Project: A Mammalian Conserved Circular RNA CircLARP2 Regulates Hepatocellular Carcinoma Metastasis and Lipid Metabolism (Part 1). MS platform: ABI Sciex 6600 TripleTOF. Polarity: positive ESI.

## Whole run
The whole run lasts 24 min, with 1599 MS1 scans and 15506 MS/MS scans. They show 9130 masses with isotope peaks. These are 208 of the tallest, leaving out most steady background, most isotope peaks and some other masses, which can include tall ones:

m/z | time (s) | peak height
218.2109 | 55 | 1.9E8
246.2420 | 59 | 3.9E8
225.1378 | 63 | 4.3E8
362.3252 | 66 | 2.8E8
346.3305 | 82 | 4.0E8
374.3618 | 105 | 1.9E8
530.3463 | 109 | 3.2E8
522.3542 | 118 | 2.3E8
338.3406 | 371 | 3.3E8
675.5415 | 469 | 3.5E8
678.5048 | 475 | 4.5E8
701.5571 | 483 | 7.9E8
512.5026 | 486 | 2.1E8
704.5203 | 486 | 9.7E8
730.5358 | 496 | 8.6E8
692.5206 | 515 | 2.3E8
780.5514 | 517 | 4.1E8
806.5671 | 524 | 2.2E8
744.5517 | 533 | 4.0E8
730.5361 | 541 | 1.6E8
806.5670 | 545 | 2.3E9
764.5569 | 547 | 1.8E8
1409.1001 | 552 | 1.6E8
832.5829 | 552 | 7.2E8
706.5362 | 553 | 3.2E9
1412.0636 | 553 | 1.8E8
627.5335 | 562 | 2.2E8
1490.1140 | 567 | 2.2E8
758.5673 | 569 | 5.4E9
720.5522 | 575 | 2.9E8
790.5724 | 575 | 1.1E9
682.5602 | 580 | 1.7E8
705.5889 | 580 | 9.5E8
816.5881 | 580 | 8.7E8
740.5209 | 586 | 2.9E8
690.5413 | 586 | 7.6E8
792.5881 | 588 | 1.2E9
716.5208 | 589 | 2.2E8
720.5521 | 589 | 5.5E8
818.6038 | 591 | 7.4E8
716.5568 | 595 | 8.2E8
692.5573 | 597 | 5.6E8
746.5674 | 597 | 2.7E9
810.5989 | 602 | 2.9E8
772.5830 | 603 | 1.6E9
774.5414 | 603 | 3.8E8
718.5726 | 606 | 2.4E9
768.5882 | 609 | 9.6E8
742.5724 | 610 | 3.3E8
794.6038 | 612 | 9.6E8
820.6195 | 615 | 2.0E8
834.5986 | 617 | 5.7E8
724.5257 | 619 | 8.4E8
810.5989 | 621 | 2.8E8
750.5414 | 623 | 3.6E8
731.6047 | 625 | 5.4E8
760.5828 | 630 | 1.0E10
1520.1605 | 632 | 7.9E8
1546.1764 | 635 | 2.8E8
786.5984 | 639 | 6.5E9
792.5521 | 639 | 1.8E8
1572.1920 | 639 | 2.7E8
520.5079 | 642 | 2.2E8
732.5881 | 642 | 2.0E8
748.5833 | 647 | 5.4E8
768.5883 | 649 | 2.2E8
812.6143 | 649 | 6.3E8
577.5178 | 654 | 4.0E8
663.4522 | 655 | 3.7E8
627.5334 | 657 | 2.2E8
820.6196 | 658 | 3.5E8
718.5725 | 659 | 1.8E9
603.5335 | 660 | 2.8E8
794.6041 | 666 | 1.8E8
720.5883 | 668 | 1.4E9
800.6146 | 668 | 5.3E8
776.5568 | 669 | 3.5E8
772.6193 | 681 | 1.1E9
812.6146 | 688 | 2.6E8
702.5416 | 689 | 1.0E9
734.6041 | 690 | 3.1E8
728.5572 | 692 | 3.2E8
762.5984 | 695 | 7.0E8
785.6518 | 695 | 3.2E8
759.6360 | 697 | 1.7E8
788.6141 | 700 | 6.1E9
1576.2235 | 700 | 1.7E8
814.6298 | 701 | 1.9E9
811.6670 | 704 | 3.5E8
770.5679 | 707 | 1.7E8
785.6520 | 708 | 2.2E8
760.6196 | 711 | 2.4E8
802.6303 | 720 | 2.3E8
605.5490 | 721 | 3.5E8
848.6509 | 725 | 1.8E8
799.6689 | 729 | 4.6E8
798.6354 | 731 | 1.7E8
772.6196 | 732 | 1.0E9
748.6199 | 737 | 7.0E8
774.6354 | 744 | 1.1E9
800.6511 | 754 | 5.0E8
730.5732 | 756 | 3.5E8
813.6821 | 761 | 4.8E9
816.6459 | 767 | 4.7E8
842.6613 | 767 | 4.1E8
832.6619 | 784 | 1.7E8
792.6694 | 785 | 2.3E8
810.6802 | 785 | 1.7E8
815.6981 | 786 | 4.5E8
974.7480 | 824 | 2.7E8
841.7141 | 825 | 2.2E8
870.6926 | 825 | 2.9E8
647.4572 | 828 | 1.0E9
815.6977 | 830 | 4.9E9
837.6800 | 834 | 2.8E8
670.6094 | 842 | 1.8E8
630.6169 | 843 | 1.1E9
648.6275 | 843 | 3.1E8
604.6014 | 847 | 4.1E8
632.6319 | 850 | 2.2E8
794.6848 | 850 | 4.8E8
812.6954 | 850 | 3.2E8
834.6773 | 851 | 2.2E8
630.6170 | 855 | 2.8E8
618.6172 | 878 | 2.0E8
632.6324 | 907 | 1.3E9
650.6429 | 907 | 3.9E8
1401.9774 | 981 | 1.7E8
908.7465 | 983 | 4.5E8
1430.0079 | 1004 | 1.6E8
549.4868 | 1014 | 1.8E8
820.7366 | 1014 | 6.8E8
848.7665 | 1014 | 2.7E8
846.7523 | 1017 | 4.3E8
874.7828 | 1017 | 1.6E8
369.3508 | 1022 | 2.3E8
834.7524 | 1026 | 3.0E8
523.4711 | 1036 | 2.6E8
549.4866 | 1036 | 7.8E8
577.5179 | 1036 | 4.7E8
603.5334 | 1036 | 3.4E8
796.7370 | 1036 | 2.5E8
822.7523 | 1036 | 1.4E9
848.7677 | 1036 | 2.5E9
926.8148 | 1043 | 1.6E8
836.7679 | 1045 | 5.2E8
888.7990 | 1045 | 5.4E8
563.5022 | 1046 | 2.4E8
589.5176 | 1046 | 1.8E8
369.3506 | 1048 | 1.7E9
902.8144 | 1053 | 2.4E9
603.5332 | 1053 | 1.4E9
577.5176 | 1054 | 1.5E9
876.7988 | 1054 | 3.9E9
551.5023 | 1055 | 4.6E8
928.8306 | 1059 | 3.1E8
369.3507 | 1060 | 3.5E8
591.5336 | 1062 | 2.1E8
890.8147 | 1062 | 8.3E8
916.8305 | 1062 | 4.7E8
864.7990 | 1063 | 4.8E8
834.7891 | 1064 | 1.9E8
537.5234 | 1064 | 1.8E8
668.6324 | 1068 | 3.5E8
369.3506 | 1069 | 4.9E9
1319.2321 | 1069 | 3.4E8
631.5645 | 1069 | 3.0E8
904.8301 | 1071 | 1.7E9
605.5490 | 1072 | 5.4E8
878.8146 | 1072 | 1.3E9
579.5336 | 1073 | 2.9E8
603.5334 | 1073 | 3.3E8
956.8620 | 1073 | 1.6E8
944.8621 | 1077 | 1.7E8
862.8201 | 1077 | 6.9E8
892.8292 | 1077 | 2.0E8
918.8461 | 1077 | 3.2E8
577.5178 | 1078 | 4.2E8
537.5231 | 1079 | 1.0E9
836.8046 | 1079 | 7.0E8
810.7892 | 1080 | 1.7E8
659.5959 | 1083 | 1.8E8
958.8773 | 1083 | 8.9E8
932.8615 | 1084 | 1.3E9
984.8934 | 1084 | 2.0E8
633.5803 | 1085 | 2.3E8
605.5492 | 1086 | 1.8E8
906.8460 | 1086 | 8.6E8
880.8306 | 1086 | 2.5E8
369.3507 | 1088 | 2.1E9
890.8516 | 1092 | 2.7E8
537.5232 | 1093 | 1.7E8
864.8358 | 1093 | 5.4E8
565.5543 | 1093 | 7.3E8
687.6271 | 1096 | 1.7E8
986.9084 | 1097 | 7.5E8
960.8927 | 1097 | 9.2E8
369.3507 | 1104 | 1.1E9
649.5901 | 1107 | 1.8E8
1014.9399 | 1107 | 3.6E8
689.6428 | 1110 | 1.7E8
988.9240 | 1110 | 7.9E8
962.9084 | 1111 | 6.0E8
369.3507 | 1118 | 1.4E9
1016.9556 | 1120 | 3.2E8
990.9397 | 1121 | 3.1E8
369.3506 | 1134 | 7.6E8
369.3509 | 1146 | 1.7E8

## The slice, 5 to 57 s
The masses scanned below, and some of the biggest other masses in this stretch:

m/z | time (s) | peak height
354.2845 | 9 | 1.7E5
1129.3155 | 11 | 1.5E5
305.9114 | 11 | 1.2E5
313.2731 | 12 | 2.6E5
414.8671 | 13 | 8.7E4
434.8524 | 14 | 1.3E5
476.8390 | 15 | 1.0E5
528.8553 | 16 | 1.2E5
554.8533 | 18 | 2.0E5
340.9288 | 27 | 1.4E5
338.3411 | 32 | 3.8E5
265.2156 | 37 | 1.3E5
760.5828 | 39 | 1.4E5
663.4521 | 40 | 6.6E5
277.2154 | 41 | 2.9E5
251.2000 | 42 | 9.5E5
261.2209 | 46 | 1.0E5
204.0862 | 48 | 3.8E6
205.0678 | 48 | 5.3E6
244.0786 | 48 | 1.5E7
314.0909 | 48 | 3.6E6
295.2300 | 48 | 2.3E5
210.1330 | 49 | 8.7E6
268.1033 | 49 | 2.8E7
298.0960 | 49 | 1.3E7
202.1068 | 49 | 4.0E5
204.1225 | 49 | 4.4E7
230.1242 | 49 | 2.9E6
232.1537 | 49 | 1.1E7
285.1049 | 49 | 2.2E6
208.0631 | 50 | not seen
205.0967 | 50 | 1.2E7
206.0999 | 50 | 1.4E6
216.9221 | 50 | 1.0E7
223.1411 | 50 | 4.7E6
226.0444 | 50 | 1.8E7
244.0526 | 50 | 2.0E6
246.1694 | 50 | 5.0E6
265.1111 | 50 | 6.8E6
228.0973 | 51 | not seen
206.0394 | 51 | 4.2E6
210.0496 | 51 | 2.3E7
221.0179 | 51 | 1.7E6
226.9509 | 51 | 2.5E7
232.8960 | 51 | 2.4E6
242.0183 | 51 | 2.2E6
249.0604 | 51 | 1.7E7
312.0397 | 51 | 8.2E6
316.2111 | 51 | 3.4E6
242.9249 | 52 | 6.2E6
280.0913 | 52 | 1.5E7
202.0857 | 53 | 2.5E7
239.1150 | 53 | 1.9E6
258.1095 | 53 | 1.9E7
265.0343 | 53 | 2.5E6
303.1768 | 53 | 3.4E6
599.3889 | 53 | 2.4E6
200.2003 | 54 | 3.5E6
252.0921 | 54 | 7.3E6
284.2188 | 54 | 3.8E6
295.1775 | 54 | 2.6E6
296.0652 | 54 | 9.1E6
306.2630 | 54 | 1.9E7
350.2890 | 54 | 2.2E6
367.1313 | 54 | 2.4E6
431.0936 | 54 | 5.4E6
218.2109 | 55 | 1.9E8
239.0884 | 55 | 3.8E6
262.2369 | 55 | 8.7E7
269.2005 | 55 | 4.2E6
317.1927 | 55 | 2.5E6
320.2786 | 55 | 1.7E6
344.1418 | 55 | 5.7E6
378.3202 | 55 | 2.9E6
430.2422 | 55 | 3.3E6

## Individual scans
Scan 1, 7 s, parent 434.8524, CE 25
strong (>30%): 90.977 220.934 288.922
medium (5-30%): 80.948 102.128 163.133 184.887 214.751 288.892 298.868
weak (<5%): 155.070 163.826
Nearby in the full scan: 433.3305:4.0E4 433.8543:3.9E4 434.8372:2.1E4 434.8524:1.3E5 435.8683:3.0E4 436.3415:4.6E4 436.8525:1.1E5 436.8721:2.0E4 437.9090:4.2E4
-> Fragments with one fitting formula: 163.133 C8H19O3+, 102.128 C6H16N+.

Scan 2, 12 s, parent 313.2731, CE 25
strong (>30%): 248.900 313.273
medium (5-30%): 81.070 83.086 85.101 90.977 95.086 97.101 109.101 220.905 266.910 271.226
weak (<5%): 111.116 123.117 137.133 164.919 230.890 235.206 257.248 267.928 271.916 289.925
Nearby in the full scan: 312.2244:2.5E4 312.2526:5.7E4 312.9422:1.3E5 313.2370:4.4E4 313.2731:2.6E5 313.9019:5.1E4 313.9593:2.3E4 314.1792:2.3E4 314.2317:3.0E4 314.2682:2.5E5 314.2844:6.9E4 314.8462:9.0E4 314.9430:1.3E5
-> Ion formula C19H37O3+; adduct and structure open.

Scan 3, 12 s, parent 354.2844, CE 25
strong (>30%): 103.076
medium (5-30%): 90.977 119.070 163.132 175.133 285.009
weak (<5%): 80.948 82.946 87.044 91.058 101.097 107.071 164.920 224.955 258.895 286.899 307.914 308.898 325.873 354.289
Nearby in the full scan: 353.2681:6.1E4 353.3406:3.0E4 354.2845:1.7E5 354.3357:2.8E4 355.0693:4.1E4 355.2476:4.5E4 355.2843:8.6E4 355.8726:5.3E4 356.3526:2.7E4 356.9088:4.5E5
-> Fragments with one fitting formula: 163.132 C8H19O3+, 119.070 C5H11O3+, 103.076 C5H11O2+.

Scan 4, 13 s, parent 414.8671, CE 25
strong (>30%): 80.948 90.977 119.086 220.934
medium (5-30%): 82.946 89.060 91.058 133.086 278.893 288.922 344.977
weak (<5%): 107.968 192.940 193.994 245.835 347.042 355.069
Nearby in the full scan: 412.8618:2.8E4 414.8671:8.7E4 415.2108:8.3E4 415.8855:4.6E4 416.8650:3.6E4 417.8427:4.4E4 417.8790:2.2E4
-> Reads as inorganic or metal-containing ion. Estimated probability 0.80.

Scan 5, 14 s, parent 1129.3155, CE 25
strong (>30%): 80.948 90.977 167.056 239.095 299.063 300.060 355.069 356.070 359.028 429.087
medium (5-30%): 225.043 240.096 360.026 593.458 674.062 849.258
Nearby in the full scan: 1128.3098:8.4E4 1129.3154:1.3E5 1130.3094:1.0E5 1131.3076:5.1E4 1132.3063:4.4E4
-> Reads as siloxane background ion. Estimated probability 0.95.

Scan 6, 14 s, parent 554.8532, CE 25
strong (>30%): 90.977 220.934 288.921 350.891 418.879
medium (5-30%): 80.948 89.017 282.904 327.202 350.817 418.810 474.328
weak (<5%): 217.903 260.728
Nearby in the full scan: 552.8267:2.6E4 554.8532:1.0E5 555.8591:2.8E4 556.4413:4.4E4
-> Reads as inorganic or metal-containing ion. Estimated probability 0.80.

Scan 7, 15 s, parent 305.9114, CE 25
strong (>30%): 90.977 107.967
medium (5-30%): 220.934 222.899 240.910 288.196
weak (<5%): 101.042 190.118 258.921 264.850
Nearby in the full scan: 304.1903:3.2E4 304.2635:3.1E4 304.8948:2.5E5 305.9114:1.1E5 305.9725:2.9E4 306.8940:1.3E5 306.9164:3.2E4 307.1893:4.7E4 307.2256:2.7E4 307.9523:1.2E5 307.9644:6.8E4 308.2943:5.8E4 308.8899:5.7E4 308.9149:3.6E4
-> Reads as inorganic or metal-containing ion. Estimated probability 0.80.

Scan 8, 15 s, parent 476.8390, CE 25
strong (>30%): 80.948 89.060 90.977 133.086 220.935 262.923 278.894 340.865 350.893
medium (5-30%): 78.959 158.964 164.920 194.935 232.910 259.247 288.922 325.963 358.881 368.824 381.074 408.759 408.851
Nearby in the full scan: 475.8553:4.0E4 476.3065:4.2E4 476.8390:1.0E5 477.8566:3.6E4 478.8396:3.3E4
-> Reads as inorganic or metal-containing ion. Estimated probability 0.80.

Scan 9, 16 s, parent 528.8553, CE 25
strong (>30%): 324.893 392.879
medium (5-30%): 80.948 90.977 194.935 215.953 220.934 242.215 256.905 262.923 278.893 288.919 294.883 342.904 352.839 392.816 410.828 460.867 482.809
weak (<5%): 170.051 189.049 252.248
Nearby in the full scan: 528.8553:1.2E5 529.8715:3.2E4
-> Reads as inorganic or metal-containing ion. Estimated probability 0.80.

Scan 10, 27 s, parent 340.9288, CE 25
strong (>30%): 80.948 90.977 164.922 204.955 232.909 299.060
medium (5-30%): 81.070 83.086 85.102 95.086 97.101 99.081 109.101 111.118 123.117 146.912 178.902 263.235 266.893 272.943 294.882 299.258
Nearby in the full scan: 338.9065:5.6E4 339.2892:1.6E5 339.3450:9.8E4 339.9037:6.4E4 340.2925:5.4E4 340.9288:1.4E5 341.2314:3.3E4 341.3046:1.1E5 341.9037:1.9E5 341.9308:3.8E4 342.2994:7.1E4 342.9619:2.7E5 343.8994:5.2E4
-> Fragments with one fitting formula: 123.117 C9H15+, 109.101 C8H13+, 99.081 C6H11O+, 97.101 C7H13+, 95.086 C7H11+, 85.102 C6H13+, 83.086 C6H11+, 81.070 C6H9+. The spectrum may be mixed.

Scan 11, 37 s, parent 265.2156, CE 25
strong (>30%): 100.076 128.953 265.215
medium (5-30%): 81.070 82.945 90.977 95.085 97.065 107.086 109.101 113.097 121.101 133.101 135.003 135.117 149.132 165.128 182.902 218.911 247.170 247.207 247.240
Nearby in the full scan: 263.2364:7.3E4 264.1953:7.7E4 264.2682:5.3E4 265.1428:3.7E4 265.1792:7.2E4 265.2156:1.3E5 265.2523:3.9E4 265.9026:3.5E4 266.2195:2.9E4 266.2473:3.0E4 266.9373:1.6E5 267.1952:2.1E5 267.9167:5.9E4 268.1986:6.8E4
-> Tentative composition C17H29O2+. Much of the strong signal is not assigned to this ion. The spectrum may be mixed.

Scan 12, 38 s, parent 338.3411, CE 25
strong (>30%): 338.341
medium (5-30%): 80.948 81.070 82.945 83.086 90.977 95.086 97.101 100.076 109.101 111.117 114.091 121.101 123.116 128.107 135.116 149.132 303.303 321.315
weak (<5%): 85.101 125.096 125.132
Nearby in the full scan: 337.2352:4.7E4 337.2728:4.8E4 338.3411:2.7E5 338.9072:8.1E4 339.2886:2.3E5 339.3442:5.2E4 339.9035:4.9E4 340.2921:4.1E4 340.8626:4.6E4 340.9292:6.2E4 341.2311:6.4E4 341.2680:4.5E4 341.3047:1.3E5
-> Ion C22H44NO+, likely [M+H]+ of C22H43NO; structure open. Estimated probability 0.96. Likely class: Fatty Acyls.
Fragment ions:
- m/z 338.341 C22H44NO+ precursor
- m/z 321.315 C22H41O+
- m/z 149.132 C11H17+
- m/z 135.116 C10H15+
- m/z 128.107 C7H14NO+
- m/z 125.132 C9H17+
- m/z 125.096 C8H13O+
- m/z 123.116 C9H15+
- m/z 121.101 C9H13+
- m/z 114.091 C6H12NO+
- m/z 111.117 C8H15+
- m/z 109.101 C8H13+
- m/z 100.076 C5H10NO+
- m/z 97.101 C7H13+
- m/z 95.086 C7H11+
- m/z 85.101 C6H13+
- m/z 83.086 C6H11+
- m/z 81.070 C6H9+

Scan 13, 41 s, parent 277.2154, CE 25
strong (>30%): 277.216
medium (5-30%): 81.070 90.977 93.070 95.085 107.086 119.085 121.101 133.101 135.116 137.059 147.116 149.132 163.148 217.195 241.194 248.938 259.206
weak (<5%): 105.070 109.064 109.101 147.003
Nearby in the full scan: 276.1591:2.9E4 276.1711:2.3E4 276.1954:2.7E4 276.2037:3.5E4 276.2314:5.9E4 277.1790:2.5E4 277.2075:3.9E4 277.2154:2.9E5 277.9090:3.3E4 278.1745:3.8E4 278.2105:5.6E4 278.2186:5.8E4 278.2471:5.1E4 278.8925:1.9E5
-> Ion formula C18H29O2+; adduct and structure open. Estimated probability 1.00.
Fragment ions:
- m/z 277.216 C18H29O2+ precursor
- m/z 259.206 C18H27O+
- m/z 217.195 C16H25+
- m/z 163.148 C12H19+
- m/z 149.132 C11H17+
- m/z 147.116 C11H15+
- m/z 137.059 C8H9O2+
- m/z 135.116 C10H15+
- m/z 133.101 C10H13+
- m/z 121.101 C9H13+
- m/z 119.085 C9H11+
- m/z 109.101 C8H13+
- m/z 109.064 C7H9O+
- m/z 107.086 C8H11+
- m/z 105.070 C8H9+
- m/z 95.085 C7H11+
- m/z 93.070 C7H9+
- m/z 81.070 C6H9+

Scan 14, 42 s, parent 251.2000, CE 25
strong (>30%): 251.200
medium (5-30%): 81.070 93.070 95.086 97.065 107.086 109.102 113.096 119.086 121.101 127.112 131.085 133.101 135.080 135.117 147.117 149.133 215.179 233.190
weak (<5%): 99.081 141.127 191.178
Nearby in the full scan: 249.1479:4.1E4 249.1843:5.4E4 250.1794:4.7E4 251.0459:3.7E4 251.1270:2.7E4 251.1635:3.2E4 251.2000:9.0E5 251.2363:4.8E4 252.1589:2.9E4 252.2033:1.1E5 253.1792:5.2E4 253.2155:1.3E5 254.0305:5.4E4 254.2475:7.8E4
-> Ion formula C16H27O2+; adduct and structure open. Estimated probability 1.00.
Fragment ions:
- m/z 251.200 C16H27O2+ precursor
- m/z 233.190 C16H25O+
- m/z 215.179 C16H23+
- m/z 149.133 C11H17+
- m/z 147.117 C11H15+
- m/z 141.127 C9H17O+
- m/z 135.117 C10H15+
- m/z 135.080 C9H11O+
- m/z 133.101 C10H13+
- m/z 131.085 C10H11+
- m/z 127.112 C8H15O+
- m/z 121.101 C9H13+
- m/z 119.086 C9H11+
- m/z 113.096 C7H13O+
- m/z 109.102 C8H13+
- m/z 107.086 C8H11+
- m/z 99.081 C6H11O+
- m/z 97.065 C6H9O+
- m/z 95.086 C7H11+
- m/z 93.070 C7H9+
- m/z 81.070 C6H9+

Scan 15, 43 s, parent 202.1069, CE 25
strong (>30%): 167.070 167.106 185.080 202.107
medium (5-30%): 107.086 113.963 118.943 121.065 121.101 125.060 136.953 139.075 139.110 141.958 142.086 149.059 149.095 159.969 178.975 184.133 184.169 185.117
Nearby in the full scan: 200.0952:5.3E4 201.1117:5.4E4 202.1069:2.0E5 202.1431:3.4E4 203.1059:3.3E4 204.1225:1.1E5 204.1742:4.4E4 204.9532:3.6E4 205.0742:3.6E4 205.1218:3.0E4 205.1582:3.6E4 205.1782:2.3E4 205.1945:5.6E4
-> Ion formula C9H16NO4+; adduct and structure open. Estimated probability 0.99.
Fragment ions:
- m/z 202.107 C9H16NO4+ precursor
- m/z 185.080 C9H13O4+
- m/z 167.070 C9H11O3+
- m/z 149.059 C9H9O2+
- m/z 139.075 C8H11O2+
- m/z 125.060 C7H9O2+
- m/z 121.065 C8H9O+
- m/z 107.086 C8H11+

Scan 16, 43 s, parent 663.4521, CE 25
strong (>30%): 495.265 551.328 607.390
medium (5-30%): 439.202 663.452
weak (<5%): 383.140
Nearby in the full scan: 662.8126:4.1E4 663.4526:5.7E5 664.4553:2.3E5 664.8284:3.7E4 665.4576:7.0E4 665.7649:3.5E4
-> [M+H]+, C42H63O4P, CC(C)(C)c1ccc(OP(=O)(Oc2ccc(C(C)(C)C)cc2C(C)(C)C)Oc2ccc(C(C)(C)C)cc2C(C)(C)C)c(C(C)(C)C)c1, Tris(2,4-di-tert-butylphenyl)phosphate [level 2].
Fragment ions:
- m/z 663.452 C42H64O4P+ precursor
- m/z 607.390 C38H56O4P+
- m/z 551.328 C34H48O4P+
- m/z 495.265 C30H40O4P+
- m/z 439.202 C26H32O4P+
- m/z 383.140 C22H24O4P+

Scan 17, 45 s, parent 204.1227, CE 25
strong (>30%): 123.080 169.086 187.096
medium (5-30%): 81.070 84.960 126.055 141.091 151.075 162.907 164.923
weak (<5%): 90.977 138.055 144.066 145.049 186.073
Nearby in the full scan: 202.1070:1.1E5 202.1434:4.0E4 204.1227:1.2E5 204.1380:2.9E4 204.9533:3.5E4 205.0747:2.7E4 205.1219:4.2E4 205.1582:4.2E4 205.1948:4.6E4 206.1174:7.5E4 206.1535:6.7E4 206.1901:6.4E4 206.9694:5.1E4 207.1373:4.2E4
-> Ion formula C9H18NO4+; adduct and structure open. Estimated probability 1.00.
Fragment ions:
- m/z 187.096 C9H15O4+
- m/z 169.086 C9H13O3+
- m/z 151.075 C9H11O2+
- m/z 141.091 C8H13O2+
- m/z 123.080 C8H11O+
- m/z 81.070 C6H9+

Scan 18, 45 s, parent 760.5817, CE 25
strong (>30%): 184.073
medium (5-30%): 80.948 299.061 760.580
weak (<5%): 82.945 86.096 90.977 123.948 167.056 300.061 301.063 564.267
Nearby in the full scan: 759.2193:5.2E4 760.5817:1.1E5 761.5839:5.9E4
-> PC 34:1, C42H82NO8P, [M+H]+; phosphatidylcholine by its class-specific fragments. Only the total of carbons and double bonds is known.
Fragment ions:
- m/z 760.580 C42H83NO8P+ precursor
- m/z 184.073 C5H15NO4P+

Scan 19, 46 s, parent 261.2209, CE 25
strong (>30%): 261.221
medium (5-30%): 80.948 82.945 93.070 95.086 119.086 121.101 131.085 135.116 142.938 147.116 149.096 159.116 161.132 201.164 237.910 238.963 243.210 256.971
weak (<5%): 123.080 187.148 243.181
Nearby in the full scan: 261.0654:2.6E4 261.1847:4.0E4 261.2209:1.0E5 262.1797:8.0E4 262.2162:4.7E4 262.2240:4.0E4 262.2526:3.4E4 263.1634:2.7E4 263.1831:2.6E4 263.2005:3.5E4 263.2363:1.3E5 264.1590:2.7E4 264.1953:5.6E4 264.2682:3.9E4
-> Ion formula C18H29O+; adduct and structure open. Estimated probability 1.00.
Fragment ions:
- m/z 261.221 C18H29O+ precursor
- m/z 243.210 C18H27+
- m/z 201.164 C15H21+
- m/z 187.148 C14H19+
- m/z 161.132 C12H17+
- m/z 159.116 C12H15+
- m/z 149.096 C10H13O+
- m/z 147.116 C11H15+
- m/z 135.116 C10H15+
- m/z 131.085 C10H11+
- m/z 123.080 C8H11O+
- m/z 121.101 C9H13+
- m/z 119.086 C9H11+
- m/z 95.086 C7H11+
- m/z 93.070 C7H9+

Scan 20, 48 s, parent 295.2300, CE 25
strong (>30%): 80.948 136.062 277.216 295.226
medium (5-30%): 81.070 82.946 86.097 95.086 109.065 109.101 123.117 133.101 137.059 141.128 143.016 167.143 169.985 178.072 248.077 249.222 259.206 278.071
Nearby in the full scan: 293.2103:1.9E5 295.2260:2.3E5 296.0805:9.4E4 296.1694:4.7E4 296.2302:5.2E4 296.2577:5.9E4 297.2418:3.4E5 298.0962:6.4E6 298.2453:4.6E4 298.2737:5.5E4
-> Fragments with one fitting formula: 95.086 C7H11+, 86.097 C5H12N+, 81.070 C6H9+.

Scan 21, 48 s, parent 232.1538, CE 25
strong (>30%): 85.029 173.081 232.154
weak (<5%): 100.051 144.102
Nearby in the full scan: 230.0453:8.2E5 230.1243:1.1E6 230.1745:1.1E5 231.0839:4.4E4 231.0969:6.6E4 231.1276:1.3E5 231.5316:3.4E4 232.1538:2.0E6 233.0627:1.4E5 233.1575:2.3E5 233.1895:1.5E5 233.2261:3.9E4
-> Fragments are those of a acylcarnitine. Mass fits CAR 4:0, C11H21NO4, as [M+H]+.
Fragment ions:
- m/z 232.154 C11H22NO4+ precursor
- m/z 173.081 C8H13O4+
- m/z 85.029 C4H5O2+

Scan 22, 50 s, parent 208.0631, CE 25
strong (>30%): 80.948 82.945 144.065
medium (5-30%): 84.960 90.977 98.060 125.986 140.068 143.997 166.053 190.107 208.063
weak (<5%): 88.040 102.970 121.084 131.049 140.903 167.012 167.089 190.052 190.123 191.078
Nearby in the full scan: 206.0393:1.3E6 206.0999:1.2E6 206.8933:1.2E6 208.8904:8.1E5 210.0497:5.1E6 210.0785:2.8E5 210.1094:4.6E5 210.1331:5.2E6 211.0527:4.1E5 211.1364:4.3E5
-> Tentative composition C7H14NO4S+.

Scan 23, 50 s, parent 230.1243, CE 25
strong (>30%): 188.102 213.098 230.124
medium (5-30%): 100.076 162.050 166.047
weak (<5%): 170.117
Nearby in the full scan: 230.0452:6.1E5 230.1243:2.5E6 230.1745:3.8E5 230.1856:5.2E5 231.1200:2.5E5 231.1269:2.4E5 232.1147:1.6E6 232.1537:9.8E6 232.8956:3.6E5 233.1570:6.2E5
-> Ion formula C8H16N5O3+; adduct and structure open. Estimated probability 0.95.
Fragment ions:
- m/z 230.124 C8H16N5O3+ precursor
- m/z 213.098 C8H13N4O3+
- m/z 188.102 C7H14N3O3+
- m/z 100.076 C5H10NO+

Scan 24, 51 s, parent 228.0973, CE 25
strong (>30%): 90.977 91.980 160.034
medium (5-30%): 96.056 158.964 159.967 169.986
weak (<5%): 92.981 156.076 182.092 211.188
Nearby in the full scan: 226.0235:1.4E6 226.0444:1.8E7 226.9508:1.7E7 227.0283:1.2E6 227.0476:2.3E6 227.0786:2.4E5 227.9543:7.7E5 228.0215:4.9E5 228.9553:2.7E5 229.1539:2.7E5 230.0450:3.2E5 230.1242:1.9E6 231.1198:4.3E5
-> Tentative composition C9H14N3O4+. This spectrum alone may not be enough to confirm it.

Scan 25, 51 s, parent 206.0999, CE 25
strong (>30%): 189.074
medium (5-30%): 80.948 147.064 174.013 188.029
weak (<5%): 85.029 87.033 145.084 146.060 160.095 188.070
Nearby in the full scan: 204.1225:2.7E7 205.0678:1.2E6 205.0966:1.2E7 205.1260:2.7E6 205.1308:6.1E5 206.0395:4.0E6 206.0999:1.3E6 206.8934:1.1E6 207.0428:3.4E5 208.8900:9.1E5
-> Ion formula C11H13N2O2+; adduct and structure open. What was isolated is the M+1 isotope of that ion. The spectrum may be mixed.

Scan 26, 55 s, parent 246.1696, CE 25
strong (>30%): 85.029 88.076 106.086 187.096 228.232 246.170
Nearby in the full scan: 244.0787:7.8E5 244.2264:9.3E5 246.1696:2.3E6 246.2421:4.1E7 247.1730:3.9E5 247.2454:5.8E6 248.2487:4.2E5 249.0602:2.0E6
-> Ion formula C12H24NO4+; adduct and structure open. Estimated probability 0.97. Likely class: Fatty Acyls. The spectrum may be mixed.
Fragment ions:
- m/z 246.170 C12H24NO4+ precursor
- m/z 187.096 C9H15O4+
- m/z 106.086 C4H12NO2+
- m/z 88.076 C4H10NO+
- m/z 85.029 C4H5O2+

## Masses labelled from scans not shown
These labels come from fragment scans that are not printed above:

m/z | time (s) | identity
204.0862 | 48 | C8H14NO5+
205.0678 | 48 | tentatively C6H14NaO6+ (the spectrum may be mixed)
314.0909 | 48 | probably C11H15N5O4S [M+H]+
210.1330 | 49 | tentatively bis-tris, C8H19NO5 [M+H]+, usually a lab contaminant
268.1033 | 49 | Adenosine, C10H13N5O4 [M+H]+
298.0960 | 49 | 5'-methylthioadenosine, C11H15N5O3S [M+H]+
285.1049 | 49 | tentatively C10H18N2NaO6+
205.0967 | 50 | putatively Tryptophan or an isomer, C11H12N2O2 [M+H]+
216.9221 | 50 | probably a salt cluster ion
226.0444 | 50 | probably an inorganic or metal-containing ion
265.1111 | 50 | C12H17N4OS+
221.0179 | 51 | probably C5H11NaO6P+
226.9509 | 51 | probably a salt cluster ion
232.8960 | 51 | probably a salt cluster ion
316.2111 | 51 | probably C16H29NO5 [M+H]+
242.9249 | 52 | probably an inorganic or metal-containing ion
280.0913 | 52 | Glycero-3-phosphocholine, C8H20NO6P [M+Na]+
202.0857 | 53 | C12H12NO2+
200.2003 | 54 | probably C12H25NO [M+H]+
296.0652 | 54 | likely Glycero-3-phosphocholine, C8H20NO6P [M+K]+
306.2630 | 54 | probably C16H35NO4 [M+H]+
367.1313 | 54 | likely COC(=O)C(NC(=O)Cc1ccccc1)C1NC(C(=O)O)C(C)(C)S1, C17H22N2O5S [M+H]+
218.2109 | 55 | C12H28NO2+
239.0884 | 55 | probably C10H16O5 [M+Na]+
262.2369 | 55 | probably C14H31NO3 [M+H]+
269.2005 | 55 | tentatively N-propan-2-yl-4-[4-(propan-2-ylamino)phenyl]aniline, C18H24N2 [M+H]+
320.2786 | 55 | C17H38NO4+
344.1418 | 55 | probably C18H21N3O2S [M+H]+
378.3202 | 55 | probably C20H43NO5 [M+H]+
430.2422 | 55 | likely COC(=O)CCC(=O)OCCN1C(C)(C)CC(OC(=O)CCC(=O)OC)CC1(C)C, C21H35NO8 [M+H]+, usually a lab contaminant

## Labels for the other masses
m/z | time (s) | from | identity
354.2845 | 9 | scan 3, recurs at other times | no label (perhaps background, or a peak's tail)
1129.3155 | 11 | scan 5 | probably a siloxane background ion
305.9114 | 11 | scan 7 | probably an inorganic or metal-containing ion
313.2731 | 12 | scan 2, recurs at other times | probably C19H37O3+ (perhaps background, or a peak's tail)
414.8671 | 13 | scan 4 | probably an inorganic or metal-containing ion
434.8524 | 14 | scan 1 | no label
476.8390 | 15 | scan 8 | probably an inorganic or metal-containing ion
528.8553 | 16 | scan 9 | probably an inorganic or metal-containing ion
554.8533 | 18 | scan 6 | probably an inorganic or metal-containing ion
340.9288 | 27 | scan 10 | no label
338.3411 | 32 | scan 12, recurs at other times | probably C22H43NO [M+H]+ (perhaps background, or a peak's tail)
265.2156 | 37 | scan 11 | tentatively C17H29O2+ (the spectrum may be mixed)
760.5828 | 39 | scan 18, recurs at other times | PC 34:1, C42H82NO8P [M+H]+ (perhaps background, or a peak's tail)
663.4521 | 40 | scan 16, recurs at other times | putatively Tris(2,4-di-tert-butylphenyl)phosphate, C42H63O4P [M+H]+, usually a lab contaminant (perhaps background, or a peak's tail)
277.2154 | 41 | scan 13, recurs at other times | C18H29O2+ (perhaps background, or a peak's tail)
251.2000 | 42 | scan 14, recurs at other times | C16H27O2+ (perhaps background, or a peak's tail)
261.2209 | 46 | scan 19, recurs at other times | C18H29O+ (perhaps background, or a peak's tail)
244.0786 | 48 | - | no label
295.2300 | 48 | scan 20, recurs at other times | no label (perhaps background, or a peak's tail)
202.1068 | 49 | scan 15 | C9H16NO4+
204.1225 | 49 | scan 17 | C9H18NO4+
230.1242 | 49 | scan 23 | C8H16N5O3+
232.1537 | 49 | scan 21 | CAR 4:0, C11H21NO4 [M+H]+
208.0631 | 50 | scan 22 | tentatively C7H14NO4S+ (not in the survey scan, so doubtful)
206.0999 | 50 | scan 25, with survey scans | probably an isotope peak of 205.0967
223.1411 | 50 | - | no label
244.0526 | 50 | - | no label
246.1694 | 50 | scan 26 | C12H24NO4+ (the spectrum may be mixed)
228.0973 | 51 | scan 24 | tentatively C9H14N3O4+ (not in the survey scan, so doubtful)
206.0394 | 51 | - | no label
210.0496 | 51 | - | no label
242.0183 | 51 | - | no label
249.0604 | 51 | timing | probably [M+2Na-H]+ of the molecule that gives 205.0967 (putatively Tryptophan or an isomer)
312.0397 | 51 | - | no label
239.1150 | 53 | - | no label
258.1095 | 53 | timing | probably [M+H]+ of the molecule that gives 280.0913 (Glycero-3-phosphocholine)
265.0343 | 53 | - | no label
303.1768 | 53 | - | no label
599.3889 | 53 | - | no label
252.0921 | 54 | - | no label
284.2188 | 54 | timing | probably [M+Na]+ of the molecule that gives 262.2369 (C14H31NO3)
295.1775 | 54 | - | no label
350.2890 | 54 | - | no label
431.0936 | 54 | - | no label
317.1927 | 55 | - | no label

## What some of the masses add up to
- At 50 s, 2 masses probably come from one molecule, putatively Tryptophan or an isomer (C11H12N2O2): 205.0967 [M+H]+ and 249.0604 [M+2Na-H]+.
- At 52 s, 2 masses probably come from one molecule, Glycero-3-phosphocholine (C8H20NO6P): 280.0913 [M+Na]+ and 258.1095 [M+H]+.
- At 55 s, 2 masses probably come from one molecule, C14H31NO3: 262.2369 [M+H]+ and 284.2188 [M+Na]+.